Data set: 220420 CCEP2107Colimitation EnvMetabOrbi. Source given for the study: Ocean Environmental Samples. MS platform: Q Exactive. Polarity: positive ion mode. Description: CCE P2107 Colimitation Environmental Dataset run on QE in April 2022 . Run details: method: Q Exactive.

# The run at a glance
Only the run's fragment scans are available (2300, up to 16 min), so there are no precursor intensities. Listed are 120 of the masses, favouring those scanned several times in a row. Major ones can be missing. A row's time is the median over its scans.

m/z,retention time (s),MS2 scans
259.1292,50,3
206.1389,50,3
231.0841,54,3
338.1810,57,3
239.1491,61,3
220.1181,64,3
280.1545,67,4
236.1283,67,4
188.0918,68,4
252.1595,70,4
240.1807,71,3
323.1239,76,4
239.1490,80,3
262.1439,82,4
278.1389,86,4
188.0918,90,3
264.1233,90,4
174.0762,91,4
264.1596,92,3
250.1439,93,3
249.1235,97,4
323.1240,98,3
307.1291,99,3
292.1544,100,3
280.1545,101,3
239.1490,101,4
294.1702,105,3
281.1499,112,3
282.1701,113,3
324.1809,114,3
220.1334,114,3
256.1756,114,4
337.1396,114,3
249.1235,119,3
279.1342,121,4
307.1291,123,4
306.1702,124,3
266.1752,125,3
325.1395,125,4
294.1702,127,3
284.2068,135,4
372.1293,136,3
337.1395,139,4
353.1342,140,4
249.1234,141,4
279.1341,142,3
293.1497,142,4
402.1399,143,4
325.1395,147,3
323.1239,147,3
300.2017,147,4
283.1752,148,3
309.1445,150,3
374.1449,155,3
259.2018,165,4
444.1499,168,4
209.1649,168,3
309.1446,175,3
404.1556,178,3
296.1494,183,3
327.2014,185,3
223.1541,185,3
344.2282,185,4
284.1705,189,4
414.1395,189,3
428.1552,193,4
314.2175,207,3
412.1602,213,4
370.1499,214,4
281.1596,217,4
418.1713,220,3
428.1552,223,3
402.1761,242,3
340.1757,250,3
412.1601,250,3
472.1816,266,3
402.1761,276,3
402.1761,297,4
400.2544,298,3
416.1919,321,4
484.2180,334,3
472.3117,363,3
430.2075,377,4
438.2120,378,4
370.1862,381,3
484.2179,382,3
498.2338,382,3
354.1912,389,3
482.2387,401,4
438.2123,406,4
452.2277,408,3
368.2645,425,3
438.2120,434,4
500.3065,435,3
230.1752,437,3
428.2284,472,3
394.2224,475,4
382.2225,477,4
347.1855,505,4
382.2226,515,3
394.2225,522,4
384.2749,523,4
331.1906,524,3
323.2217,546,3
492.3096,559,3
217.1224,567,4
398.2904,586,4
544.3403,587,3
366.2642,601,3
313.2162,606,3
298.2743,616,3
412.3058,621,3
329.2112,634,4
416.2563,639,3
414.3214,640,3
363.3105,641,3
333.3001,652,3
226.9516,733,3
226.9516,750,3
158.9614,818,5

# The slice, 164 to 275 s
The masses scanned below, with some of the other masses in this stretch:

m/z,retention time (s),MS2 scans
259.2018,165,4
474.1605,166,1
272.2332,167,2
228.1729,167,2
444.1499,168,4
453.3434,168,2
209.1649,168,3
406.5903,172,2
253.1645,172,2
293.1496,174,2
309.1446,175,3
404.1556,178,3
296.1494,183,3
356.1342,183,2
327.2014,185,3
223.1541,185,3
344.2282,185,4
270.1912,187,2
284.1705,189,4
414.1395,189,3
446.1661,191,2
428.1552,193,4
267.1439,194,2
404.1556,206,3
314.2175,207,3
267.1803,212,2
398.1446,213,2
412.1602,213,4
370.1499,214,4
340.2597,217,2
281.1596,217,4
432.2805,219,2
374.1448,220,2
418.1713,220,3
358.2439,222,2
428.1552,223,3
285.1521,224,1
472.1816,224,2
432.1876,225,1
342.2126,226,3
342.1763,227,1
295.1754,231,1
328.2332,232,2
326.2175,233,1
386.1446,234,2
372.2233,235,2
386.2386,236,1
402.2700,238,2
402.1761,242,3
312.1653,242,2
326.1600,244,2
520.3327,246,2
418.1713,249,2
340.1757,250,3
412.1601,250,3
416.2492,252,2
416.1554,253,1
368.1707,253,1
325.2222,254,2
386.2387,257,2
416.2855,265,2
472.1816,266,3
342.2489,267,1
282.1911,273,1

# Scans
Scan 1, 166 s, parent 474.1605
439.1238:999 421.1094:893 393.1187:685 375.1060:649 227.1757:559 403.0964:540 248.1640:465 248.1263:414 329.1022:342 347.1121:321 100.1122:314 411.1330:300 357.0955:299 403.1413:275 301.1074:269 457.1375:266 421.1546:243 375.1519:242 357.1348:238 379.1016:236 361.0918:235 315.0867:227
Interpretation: Ion formula C20H28NO12+; adduct and structure open. Estimated probability 0.97.
Annotated peaks: 439.1238 C20H23O11+ loss of H2O + NH3; 393.1187 C19H21O9+; 379.1016 C18H19O9+; 375.1519 C16H25NO9+•; 361.0918 C18H17O8+; 347.1121 C18H19O7+; 329.1022 C18H17O6+; 315.0867 C17H15O6+; 301.1074 C17H17O5+; 248.1640 C15H22NO2+

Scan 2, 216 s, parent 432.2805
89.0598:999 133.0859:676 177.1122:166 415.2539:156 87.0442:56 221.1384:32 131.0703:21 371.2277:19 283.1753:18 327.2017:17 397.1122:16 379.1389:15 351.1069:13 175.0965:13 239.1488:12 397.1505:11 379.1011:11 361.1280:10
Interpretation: [M+NH4]+ of C18H38O10, probably Nonaethylene glycol, OCCOCCOCCOCCOCCOCCOCCOCCOCCO. Estimated probability 0.88. Likely class: Organooxygen compounds.
Annotated peaks: 415.2539 C18H39O10+ loss of NH3; 177.1122 C8H17O4+ (piece *CCOCCOCCOCCO); 133.0859 C6H13O3+ (piece *CCOCCOCCO); 89.0598 C4H9O2+ (piece *CCOCCO); 87.0442 C4H7O2+
Ranked candidates for C18H38O10 [M+NH4]+: Nonaethylene glycol, OCCOCCOCCOCCOCCOCCOCCOCCOCCO, p=0.88; something else, p=0.12

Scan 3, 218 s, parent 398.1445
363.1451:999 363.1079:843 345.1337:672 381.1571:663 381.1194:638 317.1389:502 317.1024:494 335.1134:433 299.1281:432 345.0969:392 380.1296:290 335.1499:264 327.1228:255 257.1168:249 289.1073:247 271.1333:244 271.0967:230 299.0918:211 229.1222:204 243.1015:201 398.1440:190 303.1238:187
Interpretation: Ion formula C18H24NO9+; adduct and structure open. Estimated probability 0.95.
Annotated peaks: 398.1440 precursor; 381.1194 C18H21O9+ loss of NH3; 363.1079 C18H19O8+ loss of H2O + NH3; 345.0969 C18H17O7+ loss of 2 H2O + NH3; 335.1134 C17H19O7+ loss of CH5NO2; 317.1024 C17H17O6+; 303.1238 C17H19O5+ loss of CH5NO4; 299.0918 C17H15O5+; 289.1073 C16H17O5+; 271.1333 C17H19O3+; 271.0967 C16H15O4+; 257.1168 C16H17O3+; 243.1015 C15H15O3+; 229.1222 C15H17O2+

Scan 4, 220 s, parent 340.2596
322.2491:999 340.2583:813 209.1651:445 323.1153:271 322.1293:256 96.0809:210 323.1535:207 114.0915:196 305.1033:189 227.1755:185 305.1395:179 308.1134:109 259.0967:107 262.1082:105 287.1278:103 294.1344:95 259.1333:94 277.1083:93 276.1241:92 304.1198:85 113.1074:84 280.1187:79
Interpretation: [M+H]+ of C18H33N3O3, probably O=C1CCCCCNC(=O)CCCCCNC(=O)CCCCCN1. Estimated probability 0.70. Likely class: Lactams. A better scan would help confirm this.
Annotated peaks: 340.2583 precursor; 322.2491 C18H32N3O2+ loss of H2O; 227.1755 C12H23N2O2+; 209.1651 C12H21N2O+; 114.0915 C6H12NO+; 113.1074 C6H13N2+; 96.0809 C6H10N+
Ranked candidates for C18H33N3O3 [M+H]+: O=C1CCCCCNC(=O)CCCCCNC(=O)CCCCCN1, p=0.70; something else, p=0.30

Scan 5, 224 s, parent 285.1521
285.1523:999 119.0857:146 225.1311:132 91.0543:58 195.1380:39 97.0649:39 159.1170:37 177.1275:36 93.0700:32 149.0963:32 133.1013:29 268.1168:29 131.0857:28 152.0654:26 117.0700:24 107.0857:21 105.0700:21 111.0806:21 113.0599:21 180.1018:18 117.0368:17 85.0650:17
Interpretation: Best ion formula, uncertain: C15H25O3S+. Estimated probability 0.85.
Annotated peaks: 285.1523 precursor; 225.1311 C13H21OS+ loss of C2H4O2; 195.1380 C12H19O2+ loss of C3H6OS; 177.1275 C12H17O+; 159.1170 C12H15+; 152.0654 C9H12S+•; 149.0963 C10H13O+; 133.1013 C10H13+; 131.0857 C10H11+; 119.0857 C9H11+; 117.0700 C9H9+; 117.0368 C5H9OS+; 113.0599 C6H9O2+; 111.0806 C7H11O+; 107.0857 C8H11+; 105.0700 C8H9+; 97.0649 C6H9O+; 93.0700 C7H9+; 91.0543 C7H7+; 85.0650 C5H9O+

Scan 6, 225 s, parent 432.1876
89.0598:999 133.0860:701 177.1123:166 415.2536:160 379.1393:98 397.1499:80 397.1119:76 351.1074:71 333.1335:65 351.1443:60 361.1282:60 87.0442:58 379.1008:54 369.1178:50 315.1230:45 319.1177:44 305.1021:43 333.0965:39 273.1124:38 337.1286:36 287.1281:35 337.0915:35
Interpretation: Best ion formula, uncertain: C19H30NO10+. Estimated probability 0.81.
Annotated peaks: 397.1499 C19H25O9+ loss of H2O + NH3; 379.1393 C19H23O8+ loss of 2 H2O + NH3; 369.1178 C17H21O9+; 361.1282 C19H21O7+; 351.1443 C18H23O7+; 351.1074 C17H19O8+; 333.1335 C18H21O6+; 319.1177 C17H19O6+; 315.1230 C18H19O5+; 305.1021 C16H17O6+; 177.1123 C8H17O4+; 133.0860 C6H13O3+; 89.0598 C4H9O2+; 87.0442 C4H7O2+

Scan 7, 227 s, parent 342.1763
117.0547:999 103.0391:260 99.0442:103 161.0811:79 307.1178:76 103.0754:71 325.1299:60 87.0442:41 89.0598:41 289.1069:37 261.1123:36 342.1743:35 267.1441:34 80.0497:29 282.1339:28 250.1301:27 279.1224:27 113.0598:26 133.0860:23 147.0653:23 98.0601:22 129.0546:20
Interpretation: Tentatively COC(=O)COCCOCCOCCOCCOCC(=O)O or a related isomer (C13H24O9, [M+NH4]+). Estimated probability 0.50. Likely class: Carboxylic acids and derivatives.
Annotated peaks: 342.1743 precursor; 161.0811 C7H13O4+; 117.0547 C5H9O3+; 103.0754 C5H11O2+; 103.0391 C4H7O3+; 99.0442 C5H7O2+; 89.0598 C4H9O2+; 87.0442 C4H7O2+
Ranked candidates for C13H24O9 [M+NH4]+: COC(=O)COCCOCCOCCOCCOCC(=O)O, p=0.24; something else, p=0.76

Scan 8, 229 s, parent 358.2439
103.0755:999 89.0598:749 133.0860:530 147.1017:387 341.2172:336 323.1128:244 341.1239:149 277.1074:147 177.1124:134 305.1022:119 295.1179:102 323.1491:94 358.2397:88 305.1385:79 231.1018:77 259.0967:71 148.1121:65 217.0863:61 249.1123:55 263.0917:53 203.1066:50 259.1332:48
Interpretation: Tentatively COCCOCCOCCOCCOCCOCCOCCO or a related isomer (C15H32O8, [M+NH4]+). Estimated probability 0.51. Likely class: Organooxygen compounds.
Annotated peaks: 358.2397 precursor; 341.2172 C15H33O8+ loss of NH3; 177.1124 C8H17O4+; 147.1017 C7H15O3+; 133.0860 C6H13O3+; 103.0755 C5H11O2+; 89.0598 C4H9O2+
Ranked candidates for C15H32O8 [M+NH4]+: COCCOCCOCCOCCOCCOCCOCCO, p=0.40; something else, p=0.60

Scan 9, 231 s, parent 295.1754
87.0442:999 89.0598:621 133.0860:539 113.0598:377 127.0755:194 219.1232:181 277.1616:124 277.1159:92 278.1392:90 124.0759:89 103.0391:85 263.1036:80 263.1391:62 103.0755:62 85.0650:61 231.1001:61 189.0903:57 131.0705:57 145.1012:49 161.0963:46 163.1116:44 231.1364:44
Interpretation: Likely formula C13H26O7 ([M+H]+, ion C13H27O7+). Estimated probability 0.87.
Annotated peaks: 219.1232 C10H19O5+ loss of C3H8O2; 163.1116 C11H15O+; 161.0963 C11H13O+; 145.1012 C11H13+; 133.0860 C6H13O3+; 131.0705 C6H11O3+; 127.0755 C7H11O2+; 113.0598 C6H9O2+; 103.0755 C5H11O2+; 103.0391 C4H7O3+; 89.0598 C4H9O2+; 87.0442 C4H7O2+; 85.0650 C5H9O+

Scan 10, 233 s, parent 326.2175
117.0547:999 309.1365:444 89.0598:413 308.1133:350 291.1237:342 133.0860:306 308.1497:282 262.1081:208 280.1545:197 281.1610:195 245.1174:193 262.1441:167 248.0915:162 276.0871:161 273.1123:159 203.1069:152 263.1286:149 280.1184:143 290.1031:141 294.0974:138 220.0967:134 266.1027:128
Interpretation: Best ion formula, uncertain: C14H32NO7+. A better scan would help confirm this. Some main peaks are unassigned, so the spectrum may be mixed.

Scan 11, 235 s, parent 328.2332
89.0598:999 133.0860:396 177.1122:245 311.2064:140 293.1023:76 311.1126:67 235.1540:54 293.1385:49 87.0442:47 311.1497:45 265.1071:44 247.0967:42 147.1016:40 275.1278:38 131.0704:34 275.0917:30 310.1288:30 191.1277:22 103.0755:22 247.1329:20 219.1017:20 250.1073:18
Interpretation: Likely formula C14H30O7 ([M+NH4]+, ion C14H34NO7+). Estimated probability 0.96. Likely class: Organooxygen compounds.
Annotated peaks: 311.2064 C14H31O7+ loss of NH3; 235.1540 C11H23O5+; 177.1122 C8H17O4+; 133.0860 C6H13O3+; 89.0598 C4H9O2+; 87.0442 C4H7O2+
Ranked candidates for C14H30O7 [M+NH4]+: OCCCOCCOCCOCCOCCOCCCO, p=0.10; OCCCOCCCOCCOCCOCCOCCO (in silico), p=0.05; CC(O)COC(C)COCCOCCOCCOCCO (in silico), p=0.04; something else, p=0.81

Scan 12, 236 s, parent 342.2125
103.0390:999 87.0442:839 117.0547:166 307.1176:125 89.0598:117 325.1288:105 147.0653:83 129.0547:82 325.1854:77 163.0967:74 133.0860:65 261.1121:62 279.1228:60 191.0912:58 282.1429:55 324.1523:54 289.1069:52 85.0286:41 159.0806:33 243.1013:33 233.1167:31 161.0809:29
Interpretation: Likely formula C14H28O8 ([M+NH4]+, ion C14H32NO8+). Estimated probability 0.96.
Annotated peaks: 325.1854 C14H29O8+ loss of NH3; 163.0967 C7H15O4+; 147.0653 C6H11O4+; 133.0860 C6H13O3+; 129.0547 C6H9O3+; 117.0547 C5H9O3+; 103.0390 C4H7O3+; 89.0598 C4H9O2+; 87.0442 C4H7O2+; 85.0286 C4H5O2+

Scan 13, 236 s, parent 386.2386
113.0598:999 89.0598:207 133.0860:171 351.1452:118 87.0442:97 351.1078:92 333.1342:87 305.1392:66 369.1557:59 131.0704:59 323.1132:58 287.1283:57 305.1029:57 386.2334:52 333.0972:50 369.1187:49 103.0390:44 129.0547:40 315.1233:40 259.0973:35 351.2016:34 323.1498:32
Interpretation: Likely formula C16H32O9 ([M+NH4]+, ion C16H36NO9+). Estimated probability 0.96.
Annotated peaks: 133.0860 C6H13O3+; 131.0704 C6H11O3+; 129.0547 C6H9O3+; 113.0598 C6H9O2+; 103.0390 C4H7O3+; 89.0598 C4H9O2+; 87.0442 C4H7O2+

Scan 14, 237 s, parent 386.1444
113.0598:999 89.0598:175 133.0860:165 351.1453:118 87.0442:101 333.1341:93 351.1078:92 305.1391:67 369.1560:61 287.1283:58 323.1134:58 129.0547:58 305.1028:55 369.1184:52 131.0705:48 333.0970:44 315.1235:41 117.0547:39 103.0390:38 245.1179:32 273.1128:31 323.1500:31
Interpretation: Likely formula C17H20O9 ([M+NH4]+, ion C17H24NO9+). Estimated probability 0.96.
Annotated peaks: 369.1184 C17H21O9+ loss of NH3; 351.1078 C17H19O8+ loss of H2O + NH3; 333.0970 C17H17O7+ loss of 2 H2O + NH3; 323.1134 C16H19O7+ loss of CH5NO2; 305.1028 C16H17O6+; 133.0860 C6H13O3+; 131.0705 C6H11O3+; 129.0547 C6H9O3+; 113.0598 C6H9O2+; 89.0598 C4H9O2+; 87.0442 C4H7O2+

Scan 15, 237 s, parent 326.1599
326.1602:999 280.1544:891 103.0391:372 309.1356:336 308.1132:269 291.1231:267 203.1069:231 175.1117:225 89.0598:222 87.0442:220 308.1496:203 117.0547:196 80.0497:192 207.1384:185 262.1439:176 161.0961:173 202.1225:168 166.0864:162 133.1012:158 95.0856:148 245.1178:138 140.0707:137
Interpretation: Ion formula C16H24NO6+; adduct and structure open. Estimated probability 1.00. Likely class: Carboxylic acids and derivatives.
Annotated peaks: 326.1602 precursor; 308.1496 C16H22NO5+ loss of H2O; 291.1231 C16H19O5+ loss of H2O + NH3; 280.1544 C15H22NO4+ loss of CH2O2; 262.1439 C15H20NO3+ loss of CH2O2 + H2O; 245.1178 C15H17O3+; 207.1384 C13H19O2+; 203.1069 C13H15O2+; 202.1225 C13H16NO+; 175.1117 C12H15O+; 166.0864 C9H12NO2+; 161.0961 C11H13O+; 140.0707 C7H10NO2+; 133.1012 C10H13+; 117.0547 C5H9O3+; 103.0391 C4H7O3+; 95.0856 C7H11+; 89.0598 C4H9O2+; 87.0442 C4H7O2+; 80.0497 C5H6N+

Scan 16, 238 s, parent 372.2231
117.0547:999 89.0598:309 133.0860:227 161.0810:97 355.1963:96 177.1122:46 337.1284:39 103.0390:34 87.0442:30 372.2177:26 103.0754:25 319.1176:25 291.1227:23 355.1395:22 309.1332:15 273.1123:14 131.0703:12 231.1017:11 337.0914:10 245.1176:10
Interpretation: [M+NH4]+ of C15H30O9, probably COC(=O)COCCOCCOCCOCCOCCOCCO. Estimated probability 0.73. Likely class: Carboxylic acids and derivatives.
Annotated peaks: 355.1963 C15H31O9+ loss of NH3; 177.1122 C8H17O4+ (piece *CCOCCOCCOCCO); 161.0810 C7H13O4+; 133.0860 C6H13O3+ (piece *CCOCCOCCO); 117.0547 C5H9O3+; 89.0598 C4H9O2+ (piece *CCOCCO)
Ranked candidates for C15H30O9 [M+NH4]+: COC(=O)COCCOCCOCCOCCOCCOCCO, p=0.73; O=C(O)CCOCCOCCOCCOCCOCCOCCO, p=0.05; something else, p=0.22

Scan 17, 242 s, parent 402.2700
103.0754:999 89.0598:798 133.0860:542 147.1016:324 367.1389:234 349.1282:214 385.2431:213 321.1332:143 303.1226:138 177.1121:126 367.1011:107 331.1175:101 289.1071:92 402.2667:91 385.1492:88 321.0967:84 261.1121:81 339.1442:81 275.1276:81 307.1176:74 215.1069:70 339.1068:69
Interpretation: Tentatively COCCOCCOCCOCCOCCOCCOCCOCCO or a related isomer (C17H36O9, [M+NH4]+). Estimated probability 0.52.
Annotated peaks: 402.2667 precursor; 385.2431 C17H37O9+ loss of NH3; 215.1069 C14H15O2+; 177.1121 C8H17O4+; 147.1016 C7H15O3+; 133.0860 C6H13O3+; 103.0754 C5H11O2+; 89.0598 C4H9O2+
Ranked candidates for C17H36O9 [M+NH4]+: COCCOCCOCCOCCOCCOCCOCCOCCO, p=0.35; something else, p=0.65

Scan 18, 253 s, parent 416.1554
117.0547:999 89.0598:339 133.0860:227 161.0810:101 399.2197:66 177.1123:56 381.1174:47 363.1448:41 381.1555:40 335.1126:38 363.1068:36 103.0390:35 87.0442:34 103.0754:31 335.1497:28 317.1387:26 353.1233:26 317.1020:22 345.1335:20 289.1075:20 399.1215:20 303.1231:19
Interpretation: Likely formula C18H22O10 ([M+NH4]+, ion C18H26NO10+). Estimated probability 0.86.
Annotated peaks: 381.1174 C18H21O9+ loss of H2O + NH3; 177.1123 C8H17O4+; 161.0810 C7H13O4+; 133.0860 C6H13O3+; 117.0547 C5H9O3+; 89.0598 C4H9O2+

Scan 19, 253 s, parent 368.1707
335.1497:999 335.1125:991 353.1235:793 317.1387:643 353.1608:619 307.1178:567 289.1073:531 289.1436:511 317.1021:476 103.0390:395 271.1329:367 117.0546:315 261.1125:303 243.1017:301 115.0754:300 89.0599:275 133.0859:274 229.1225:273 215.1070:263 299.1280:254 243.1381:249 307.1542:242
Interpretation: Best ion formula, uncertain: C18H26NO7+. Estimated probability 0.81.
Annotated peaks: 307.1542 C17H23O5+ loss of CH3NO2; 307.1178 C16H19O6+ loss of C2H7NO; 289.1436 C17H21O4+ loss of CH5NO3; 289.1073 C16H17O5+; 271.1329 C17H19O3+; 261.1125 C15H17O4+; 243.1381 C16H19O2+; 243.1017 C15H15O3+; 229.1225 C15H17O2+; 215.1070 C14H15O2+; 133.0859 C6H13O3+; 117.0546 C5H9O3+; 115.0754 C6H11O2+; 103.0390 C4H7O3+; 89.0599 C4H9O2+

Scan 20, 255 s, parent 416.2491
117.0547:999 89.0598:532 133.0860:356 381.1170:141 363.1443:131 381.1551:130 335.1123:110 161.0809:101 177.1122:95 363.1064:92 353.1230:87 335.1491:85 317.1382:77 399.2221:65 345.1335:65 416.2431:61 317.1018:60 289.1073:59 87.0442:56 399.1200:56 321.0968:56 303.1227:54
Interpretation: Tentatively COC(=O)COCCOCCOCCOCCOCCOCCOCCO or a related isomer (C17H34O10, [M+NH4]+). Estimated probability 0.52. Likely class: Carboxylic acids and derivatives.
Annotated peaks: 399.2221 C17H35O10+ loss of NH3; 177.1122 C8H17O4+; 161.0809 C7H13O4+; 133.0860 C6H13O3+; 117.0547 C5H9O3+; 89.0598 C4H9O2+; 87.0442 C4H7O2+
Ranked candidates for C17H34O10 [M+NH4]+: COC(=O)COCCOCCOCCOCCOCCOCCOCCO, p=0.38; something else, p=0.62

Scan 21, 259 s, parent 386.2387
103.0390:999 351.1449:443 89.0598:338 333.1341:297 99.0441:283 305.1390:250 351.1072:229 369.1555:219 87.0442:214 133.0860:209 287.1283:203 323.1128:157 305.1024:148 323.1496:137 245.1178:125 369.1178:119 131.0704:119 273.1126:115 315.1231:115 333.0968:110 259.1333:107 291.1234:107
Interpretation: Likely formula C16H32O9 ([M+NH4]+, ion C16H36NO9+). Some main peaks are unassigned, so the spectrum may be mixed.

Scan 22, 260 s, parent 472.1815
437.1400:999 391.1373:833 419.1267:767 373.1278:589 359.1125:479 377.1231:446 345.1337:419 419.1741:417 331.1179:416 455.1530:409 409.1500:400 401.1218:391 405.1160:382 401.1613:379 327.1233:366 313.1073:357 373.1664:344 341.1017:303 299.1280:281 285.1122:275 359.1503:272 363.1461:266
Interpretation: Likely formula C21H26O11 ([M+NH4]+, ion C21H30NO11+).

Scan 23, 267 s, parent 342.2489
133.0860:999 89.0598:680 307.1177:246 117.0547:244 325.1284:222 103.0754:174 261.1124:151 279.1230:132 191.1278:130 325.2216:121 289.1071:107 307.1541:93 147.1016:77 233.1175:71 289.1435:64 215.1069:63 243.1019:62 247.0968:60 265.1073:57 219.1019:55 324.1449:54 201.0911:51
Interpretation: Likely formula C15H32O7 ([M+NH4]+, ion C15H36NO7+). Estimated probability 0.98. Likely class: Organooxygen compounds.
Annotated peaks: 325.2216 C15H33O7+ loss of NH3; 147.1016 C7H15O3+; 133.0860 C6H13O3+; 117.0547 C5H9O3+; 103.0754 C5H11O2+; 89.0598 C4H9O2+

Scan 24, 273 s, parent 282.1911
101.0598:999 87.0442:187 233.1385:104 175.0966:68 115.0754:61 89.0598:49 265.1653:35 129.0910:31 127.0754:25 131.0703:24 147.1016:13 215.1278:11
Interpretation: Likely formula C12H24O6 ([M+NH4]+, ion C12H28NO6+). Estimated probability 0.99.
Annotated peaks: 233.1385 C11H21O5+; 115.0754 C6H11O2+; 101.0598 C5H9O2+; 89.0598 C4H9O2+; 87.0442 C4H7O2+

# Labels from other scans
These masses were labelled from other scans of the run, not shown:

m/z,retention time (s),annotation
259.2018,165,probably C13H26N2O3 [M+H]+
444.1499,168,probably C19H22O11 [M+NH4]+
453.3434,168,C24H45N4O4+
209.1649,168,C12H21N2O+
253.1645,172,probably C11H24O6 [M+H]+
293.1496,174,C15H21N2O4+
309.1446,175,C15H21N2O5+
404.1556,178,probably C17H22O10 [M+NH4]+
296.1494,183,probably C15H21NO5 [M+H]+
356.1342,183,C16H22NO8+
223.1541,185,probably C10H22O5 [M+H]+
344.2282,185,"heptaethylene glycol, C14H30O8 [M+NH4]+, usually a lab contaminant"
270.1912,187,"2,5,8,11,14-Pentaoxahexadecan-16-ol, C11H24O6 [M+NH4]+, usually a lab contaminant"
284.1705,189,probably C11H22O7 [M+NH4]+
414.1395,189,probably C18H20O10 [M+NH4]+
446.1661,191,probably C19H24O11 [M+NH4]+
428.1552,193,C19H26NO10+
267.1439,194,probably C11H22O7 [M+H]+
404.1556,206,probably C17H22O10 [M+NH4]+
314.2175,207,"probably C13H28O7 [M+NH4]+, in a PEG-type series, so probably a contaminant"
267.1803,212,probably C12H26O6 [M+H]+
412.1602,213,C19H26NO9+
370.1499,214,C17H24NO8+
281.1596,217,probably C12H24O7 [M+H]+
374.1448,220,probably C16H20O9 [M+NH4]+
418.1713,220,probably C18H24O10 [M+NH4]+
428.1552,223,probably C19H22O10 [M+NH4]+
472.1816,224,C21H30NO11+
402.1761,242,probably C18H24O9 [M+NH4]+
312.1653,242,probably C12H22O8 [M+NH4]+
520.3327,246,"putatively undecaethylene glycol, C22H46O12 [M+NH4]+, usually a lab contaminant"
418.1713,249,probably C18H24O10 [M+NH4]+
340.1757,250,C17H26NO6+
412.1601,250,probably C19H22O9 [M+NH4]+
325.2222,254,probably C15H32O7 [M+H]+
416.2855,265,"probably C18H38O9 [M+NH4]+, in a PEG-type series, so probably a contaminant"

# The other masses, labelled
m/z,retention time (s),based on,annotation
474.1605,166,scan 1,C20H28NO12+
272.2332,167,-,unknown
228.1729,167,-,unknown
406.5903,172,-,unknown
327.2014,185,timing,"probably [M+H]+ of the molecule that gives 344.2282 (heptaethylene glycol), usually a lab contaminant"
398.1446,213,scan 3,C18H24NO9+
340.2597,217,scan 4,"likely O=C1CCCCCNC(=O)CCCCCNC(=O)CCCCCN1, C18H33N3O3 [M+H]+, usually a lab contaminant"
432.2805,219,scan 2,"likely Nonaethylene glycol, C18H38O10 [M+NH4]+, usually a lab contaminant"
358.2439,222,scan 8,"tentatively COCCOCCOCCOCCOCCOCCOCCO or an isomer, C15H32O8 [M+NH4]+, usually a lab contaminant"
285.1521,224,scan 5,tentatively C15H25O3S+
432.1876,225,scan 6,tentatively C19H30NO10+
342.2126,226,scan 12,"probably C14H28O8 [M+NH4]+, in a PEG-type series, so probably a contaminant"
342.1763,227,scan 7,"tentatively COC(=O)COCCOCCOCCOCCOCC(=O)O or an isomer, C13H24O9 [M+NH4]+, usually a lab contaminant"
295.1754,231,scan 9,probably C13H26O7 [M+H]+
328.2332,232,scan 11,"probably C14H30O7 [M+NH4]+, in a PEG-type series, so probably a contaminant"
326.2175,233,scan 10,tentatively C14H32NO7+ (the spectrum may be mixed)
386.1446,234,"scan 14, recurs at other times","probably C17H20O9 [M+NH4]+ (perhaps background, or a peak's tail)"
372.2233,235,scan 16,"likely COC(=O)COCCOCCOCCOCCOCCOCCO, C15H30O9 [M+NH4]+, usually a lab contaminant"
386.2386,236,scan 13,"probably C16H32O9 [M+NH4]+, in a PEG-type series, so probably a contaminant"
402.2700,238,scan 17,"tentatively COCCOCCOCCOCCOCCOCCOCCOCCO or an isomer, C17H36O9 [M+NH4]+, usually a lab contaminant"
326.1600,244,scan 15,C16H24NO6+
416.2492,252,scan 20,"tentatively COC(=O)COCCOCCOCCOCCOCCOCCOCCO or an isomer, C17H34O10 [M+NH4]+, usually a lab contaminant"
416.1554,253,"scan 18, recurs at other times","probably C18H22O10 [M+NH4]+ (perhaps background, or a peak's tail)"
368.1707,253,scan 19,tentatively C18H26NO7+
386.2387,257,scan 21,"probably C16H32O9 [M+NH4]+ (the spectrum may be mixed), in a PEG-type series, so probably a contaminant"
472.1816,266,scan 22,probably C21H26O11 [M+NH4]+
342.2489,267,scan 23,probably C15H32O7 [M+NH4]+
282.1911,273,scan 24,"probably C12H24O6 [M+NH4]+, in a PEG-type series, so probably a contaminant"

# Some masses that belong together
- At 185 s, 2 masses probably come from one molecule, heptaethylene glycol (C14H30O8), usually a lab contaminant: 344.2282 [M+NH4]+ and 327.2014 [M+H]+.